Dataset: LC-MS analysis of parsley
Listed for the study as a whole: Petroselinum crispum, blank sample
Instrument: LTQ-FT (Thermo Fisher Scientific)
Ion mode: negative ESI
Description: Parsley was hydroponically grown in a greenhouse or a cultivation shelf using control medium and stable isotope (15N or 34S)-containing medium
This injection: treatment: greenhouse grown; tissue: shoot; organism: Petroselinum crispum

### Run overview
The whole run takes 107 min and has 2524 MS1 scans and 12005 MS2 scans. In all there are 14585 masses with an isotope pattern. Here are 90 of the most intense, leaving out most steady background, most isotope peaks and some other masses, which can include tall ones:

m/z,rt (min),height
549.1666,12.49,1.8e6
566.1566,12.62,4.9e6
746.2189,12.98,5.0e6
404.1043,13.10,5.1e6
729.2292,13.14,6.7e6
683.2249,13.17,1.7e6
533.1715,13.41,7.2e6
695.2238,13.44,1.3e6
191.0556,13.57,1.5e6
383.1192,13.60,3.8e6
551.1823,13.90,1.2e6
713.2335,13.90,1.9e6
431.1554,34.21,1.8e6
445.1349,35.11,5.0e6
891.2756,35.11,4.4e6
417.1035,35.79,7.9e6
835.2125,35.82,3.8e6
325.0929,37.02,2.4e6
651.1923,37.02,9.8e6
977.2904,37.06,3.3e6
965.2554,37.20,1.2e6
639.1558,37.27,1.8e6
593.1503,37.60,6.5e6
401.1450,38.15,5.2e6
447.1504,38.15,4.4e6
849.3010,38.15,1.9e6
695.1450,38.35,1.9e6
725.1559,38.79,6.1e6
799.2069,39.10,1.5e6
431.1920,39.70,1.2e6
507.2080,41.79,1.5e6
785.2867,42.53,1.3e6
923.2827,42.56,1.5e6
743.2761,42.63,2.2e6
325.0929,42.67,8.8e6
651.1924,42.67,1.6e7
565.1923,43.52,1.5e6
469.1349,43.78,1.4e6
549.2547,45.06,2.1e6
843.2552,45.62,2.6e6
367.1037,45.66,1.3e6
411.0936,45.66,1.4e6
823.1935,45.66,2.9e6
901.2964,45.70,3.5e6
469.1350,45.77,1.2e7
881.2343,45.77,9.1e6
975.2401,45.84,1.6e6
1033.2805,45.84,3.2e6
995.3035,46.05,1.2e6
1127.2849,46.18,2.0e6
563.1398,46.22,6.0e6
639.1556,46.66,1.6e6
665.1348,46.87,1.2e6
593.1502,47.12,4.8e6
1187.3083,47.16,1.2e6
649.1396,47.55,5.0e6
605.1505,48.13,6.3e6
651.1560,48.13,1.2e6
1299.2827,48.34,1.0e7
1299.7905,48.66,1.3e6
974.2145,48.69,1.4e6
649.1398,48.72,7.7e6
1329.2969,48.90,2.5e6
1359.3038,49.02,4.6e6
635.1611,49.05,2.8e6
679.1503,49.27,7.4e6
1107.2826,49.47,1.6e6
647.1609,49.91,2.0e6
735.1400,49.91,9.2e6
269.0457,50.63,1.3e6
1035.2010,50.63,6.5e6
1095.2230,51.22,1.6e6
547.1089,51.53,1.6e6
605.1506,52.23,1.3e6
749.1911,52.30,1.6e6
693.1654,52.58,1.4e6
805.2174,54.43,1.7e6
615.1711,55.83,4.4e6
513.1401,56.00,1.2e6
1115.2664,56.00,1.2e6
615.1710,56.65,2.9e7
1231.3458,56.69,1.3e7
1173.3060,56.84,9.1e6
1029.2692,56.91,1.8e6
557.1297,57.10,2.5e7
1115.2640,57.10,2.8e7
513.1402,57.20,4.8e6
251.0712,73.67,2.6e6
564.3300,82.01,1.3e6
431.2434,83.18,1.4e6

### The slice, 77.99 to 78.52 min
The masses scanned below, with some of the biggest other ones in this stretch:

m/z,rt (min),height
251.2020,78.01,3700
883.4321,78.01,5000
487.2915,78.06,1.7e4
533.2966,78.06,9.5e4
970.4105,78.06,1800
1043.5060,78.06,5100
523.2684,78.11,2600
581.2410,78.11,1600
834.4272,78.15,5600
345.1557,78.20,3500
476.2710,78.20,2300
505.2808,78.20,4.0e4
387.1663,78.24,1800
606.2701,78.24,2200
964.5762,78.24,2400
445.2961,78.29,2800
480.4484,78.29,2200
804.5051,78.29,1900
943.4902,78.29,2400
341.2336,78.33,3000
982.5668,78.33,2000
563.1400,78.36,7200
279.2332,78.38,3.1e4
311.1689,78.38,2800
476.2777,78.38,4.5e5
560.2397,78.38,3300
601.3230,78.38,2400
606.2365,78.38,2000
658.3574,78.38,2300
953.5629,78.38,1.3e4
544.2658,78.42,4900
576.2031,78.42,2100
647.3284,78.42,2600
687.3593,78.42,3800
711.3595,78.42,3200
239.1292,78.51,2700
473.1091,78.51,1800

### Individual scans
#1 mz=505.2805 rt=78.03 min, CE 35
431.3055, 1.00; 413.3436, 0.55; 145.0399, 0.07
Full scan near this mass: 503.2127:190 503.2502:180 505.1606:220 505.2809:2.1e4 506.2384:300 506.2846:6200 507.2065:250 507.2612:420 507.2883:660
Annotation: Ion formula probably C28H41O8-. A better scan would help confirm this. Much of the strong signal is not assigned to this ion.

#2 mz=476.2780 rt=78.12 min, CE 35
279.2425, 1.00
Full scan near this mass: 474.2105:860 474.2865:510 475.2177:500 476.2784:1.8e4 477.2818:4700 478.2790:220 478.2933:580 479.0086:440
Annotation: Ion formula probably C23H43NO7P-. A better scan would help confirm this.

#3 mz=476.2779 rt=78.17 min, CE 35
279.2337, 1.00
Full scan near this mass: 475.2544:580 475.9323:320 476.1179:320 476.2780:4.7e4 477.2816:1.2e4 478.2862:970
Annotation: C23H43NO7P-; most likely C23H44NO7P as [M-H]-. No structure assigned. Likely class: Glycerophospholipids. A better scan would help confirm this.
Fragment ions: m/z 279.2337 C18H31O2-

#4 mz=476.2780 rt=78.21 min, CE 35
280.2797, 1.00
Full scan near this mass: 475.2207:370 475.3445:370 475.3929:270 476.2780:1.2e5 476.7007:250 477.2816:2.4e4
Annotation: Composition C23H43NO7P-; not identified further. A better scan would help confirm this.

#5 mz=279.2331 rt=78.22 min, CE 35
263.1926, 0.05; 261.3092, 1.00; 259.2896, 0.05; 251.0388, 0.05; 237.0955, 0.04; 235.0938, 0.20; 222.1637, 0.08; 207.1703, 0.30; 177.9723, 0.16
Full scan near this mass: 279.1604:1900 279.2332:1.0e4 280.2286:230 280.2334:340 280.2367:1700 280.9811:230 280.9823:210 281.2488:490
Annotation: Elutes with scan 3, whose fragments include this mass, so it may be a piece formed before the scan. Without that clue: Ion formula probably C18H31O2-. A better scan would help confirm this. Much of the strong signal is not assigned to this ion.

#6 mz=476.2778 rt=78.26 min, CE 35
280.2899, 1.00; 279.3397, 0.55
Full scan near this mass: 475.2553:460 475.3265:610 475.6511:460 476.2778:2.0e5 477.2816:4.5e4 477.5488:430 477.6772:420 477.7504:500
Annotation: Composition C23H43NO7P-; not identified further. A better scan would help confirm this.

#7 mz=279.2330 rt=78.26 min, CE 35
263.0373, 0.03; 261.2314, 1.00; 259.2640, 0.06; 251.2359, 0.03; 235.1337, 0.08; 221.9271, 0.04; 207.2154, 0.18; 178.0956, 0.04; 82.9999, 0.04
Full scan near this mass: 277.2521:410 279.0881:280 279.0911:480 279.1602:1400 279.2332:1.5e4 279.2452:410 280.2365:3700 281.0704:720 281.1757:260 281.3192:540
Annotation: Comes out with scan 3, whose fragments include this mass, so it may be a piece formed before the scan. Going by this scan only: Ion formula probably C18H31O2-. Much of the strong signal is not assigned to this ion.

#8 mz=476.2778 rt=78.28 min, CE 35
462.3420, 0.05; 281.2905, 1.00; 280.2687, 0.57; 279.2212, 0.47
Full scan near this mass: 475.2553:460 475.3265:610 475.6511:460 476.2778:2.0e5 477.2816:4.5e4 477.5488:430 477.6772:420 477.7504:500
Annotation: Composition C23H43NO7P-; not identified further. A better scan would help confirm this.

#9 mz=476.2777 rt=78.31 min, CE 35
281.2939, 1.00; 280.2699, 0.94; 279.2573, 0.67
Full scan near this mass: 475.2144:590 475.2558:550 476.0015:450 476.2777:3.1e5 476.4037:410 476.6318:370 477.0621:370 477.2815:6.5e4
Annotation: Composition C23H43NO7P-; not identified further. A better scan would help confirm this.

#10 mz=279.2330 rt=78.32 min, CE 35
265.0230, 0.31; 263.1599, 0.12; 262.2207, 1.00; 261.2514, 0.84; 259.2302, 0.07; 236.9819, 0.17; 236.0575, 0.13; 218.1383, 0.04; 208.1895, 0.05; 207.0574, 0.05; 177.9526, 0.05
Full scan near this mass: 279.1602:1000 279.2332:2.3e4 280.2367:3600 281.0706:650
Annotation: Appears at about the same time as scan 3, which has this ion among its fragments, so it may be a piece broken off in the ion source. Going by this scan only: Ion formula probably C18H31O2-. Much of the strong signal is not assigned to this ion.

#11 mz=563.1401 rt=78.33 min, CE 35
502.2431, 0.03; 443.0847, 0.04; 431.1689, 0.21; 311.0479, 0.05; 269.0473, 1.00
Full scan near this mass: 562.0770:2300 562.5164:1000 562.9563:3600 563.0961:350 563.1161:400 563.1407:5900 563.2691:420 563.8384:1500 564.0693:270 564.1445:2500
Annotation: C26H27O14-; most likely C26H28O14 as [M-H]-. No structure assigned. The spectrum may be mixed.

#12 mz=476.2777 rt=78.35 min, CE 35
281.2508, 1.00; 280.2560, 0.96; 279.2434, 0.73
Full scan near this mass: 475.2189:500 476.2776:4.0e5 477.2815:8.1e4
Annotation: Composition C23H43NO7P-; not identified further. A better scan would help confirm this.

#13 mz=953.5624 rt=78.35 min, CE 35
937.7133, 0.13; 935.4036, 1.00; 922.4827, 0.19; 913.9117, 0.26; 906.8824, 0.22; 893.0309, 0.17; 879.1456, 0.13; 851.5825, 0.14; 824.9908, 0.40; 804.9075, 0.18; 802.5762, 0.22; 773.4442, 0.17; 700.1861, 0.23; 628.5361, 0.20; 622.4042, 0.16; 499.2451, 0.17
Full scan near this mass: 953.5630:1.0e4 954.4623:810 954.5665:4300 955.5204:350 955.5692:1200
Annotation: Ion formula probably C46H87N2O14P2-. This ion alone may not settle the call. Much of the strong signal is not assigned to this ion.

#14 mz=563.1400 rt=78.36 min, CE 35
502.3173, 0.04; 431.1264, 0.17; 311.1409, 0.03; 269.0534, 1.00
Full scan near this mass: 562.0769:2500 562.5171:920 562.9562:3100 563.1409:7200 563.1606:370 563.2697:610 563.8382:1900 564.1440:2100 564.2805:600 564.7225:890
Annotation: Composition C26H27O14-; not identified further. A better scan would help confirm this.

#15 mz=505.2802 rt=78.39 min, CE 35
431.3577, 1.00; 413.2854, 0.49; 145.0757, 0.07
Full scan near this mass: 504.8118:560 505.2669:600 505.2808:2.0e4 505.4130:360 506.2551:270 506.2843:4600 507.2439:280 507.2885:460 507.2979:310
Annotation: Composition C28H41O8-; not identified further. A better scan would help confirm this. Much of the strong signal is not assigned to this ion.

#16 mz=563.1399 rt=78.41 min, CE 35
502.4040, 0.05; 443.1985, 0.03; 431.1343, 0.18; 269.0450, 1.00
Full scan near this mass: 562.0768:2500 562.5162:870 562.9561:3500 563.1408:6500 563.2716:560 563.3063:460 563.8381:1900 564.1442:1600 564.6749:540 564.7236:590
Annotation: C26H27O14-; most likely C26H28O14 as [M-H]-. No structure assigned. The spectrum may be mixed.
Chance of each structure for C26H28O14 [M-H]-: Apiin, O=c1cc(-c2ccc(O)cc2)oc2cc(OC3OC(CO)C(O)C(O)C3OC3OCC(O)(CO)C3O)cc(O)c12 0.29 | O=c1cc(-c2ccc(O)cc2)oc2cc(OC3OC(CO)C(OC4OCC(O)(CO)C4O)C(O)C3O)cc(O)c12 0.05 | O=c1cc(-c2ccc(OC3OC(CO)C(OC4OC(CO)C(O)C4O)C(O)C3O)cc2)oc2cc(O)cc(O)c12 0.05 | lucidin 3-O-beta-primveroside, O=C1c2ccccc2C(=O)c2c1cc(OC1OC(COC3OCC(O)C(O)C3O)C(O)C(O)C1O)c(CO)c2O 0.04 | O=c1cc(-c2ccc(O)cc2)oc2cc(OC3OC(CO)C(O)C(O)C3OC3OCC(O)C(O)C3O)cc(O)c12 0.04 | not listed 0.53
Fragment ions: m/z 431.1343 C22H23O9- | m/z 269.0450 C15H9O5-

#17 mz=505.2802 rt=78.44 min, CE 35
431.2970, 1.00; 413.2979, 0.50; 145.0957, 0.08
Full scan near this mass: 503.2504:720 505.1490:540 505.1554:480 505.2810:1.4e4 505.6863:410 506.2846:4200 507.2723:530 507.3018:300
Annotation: Composition C28H41O8-; not identified further. A better scan would help confirm this. Much of the strong signal is not assigned to this ion.

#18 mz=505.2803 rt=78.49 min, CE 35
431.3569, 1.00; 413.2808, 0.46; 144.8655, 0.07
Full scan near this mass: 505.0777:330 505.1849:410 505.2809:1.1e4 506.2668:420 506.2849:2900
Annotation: Composition C28H41O8-; not identified further. A better scan would help confirm this. Much of the strong signal is not assigned to this ion.

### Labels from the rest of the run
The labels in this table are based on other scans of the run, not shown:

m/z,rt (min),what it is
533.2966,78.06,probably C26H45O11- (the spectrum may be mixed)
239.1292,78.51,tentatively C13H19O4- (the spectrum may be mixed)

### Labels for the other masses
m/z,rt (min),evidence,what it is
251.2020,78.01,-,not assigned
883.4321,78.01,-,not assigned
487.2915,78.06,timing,probably [M-H]- of the molecule that gives 533.2966 (C25H44O9)
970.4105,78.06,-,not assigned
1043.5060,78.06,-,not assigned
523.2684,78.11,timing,probably [M+Cl]- of the molecule that gives 533.2966 (C25H44O9)
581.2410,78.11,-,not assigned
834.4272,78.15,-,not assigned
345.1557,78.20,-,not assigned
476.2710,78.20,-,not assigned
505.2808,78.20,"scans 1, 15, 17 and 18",tentatively C28H41O8- (the spectrum may be mixed)
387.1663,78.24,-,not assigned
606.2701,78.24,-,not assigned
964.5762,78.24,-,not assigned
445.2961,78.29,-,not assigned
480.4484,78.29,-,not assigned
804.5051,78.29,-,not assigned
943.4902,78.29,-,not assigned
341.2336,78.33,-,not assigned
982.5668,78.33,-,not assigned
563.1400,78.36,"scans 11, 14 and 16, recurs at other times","probably C26H28O14 [M-H]- (the spectrum may be mixed) (perhaps background, or a peak's tail)"
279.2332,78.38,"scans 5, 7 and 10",tentatively C18H31O2- (the spectrum may be mixed)
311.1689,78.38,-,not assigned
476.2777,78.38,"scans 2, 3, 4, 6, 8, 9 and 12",probably C23H44NO7P [M-H]-
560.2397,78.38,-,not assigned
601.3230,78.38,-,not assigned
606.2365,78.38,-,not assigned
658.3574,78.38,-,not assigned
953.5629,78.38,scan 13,tentatively C46H87N2O14P2- (the spectrum may be mixed)
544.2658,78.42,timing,probably [M-H+HCOONa]- of the molecule that gives 476.2777 (C23H44NO7P)
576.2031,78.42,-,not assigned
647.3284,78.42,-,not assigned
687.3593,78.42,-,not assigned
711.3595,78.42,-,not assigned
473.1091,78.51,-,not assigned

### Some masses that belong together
- At 78.06 min, 3 masses probably come from one molecule, C25H44O9: 533.2966 [M+HCOO]-, 487.2915 [M-H]- and 523.2684 [M+Cl]-.
- At 78.38 min, 2 masses probably come from one molecule, C23H44NO7P: 476.2777 [M-H]- and 544.2658 [M-H+HCOONa]-.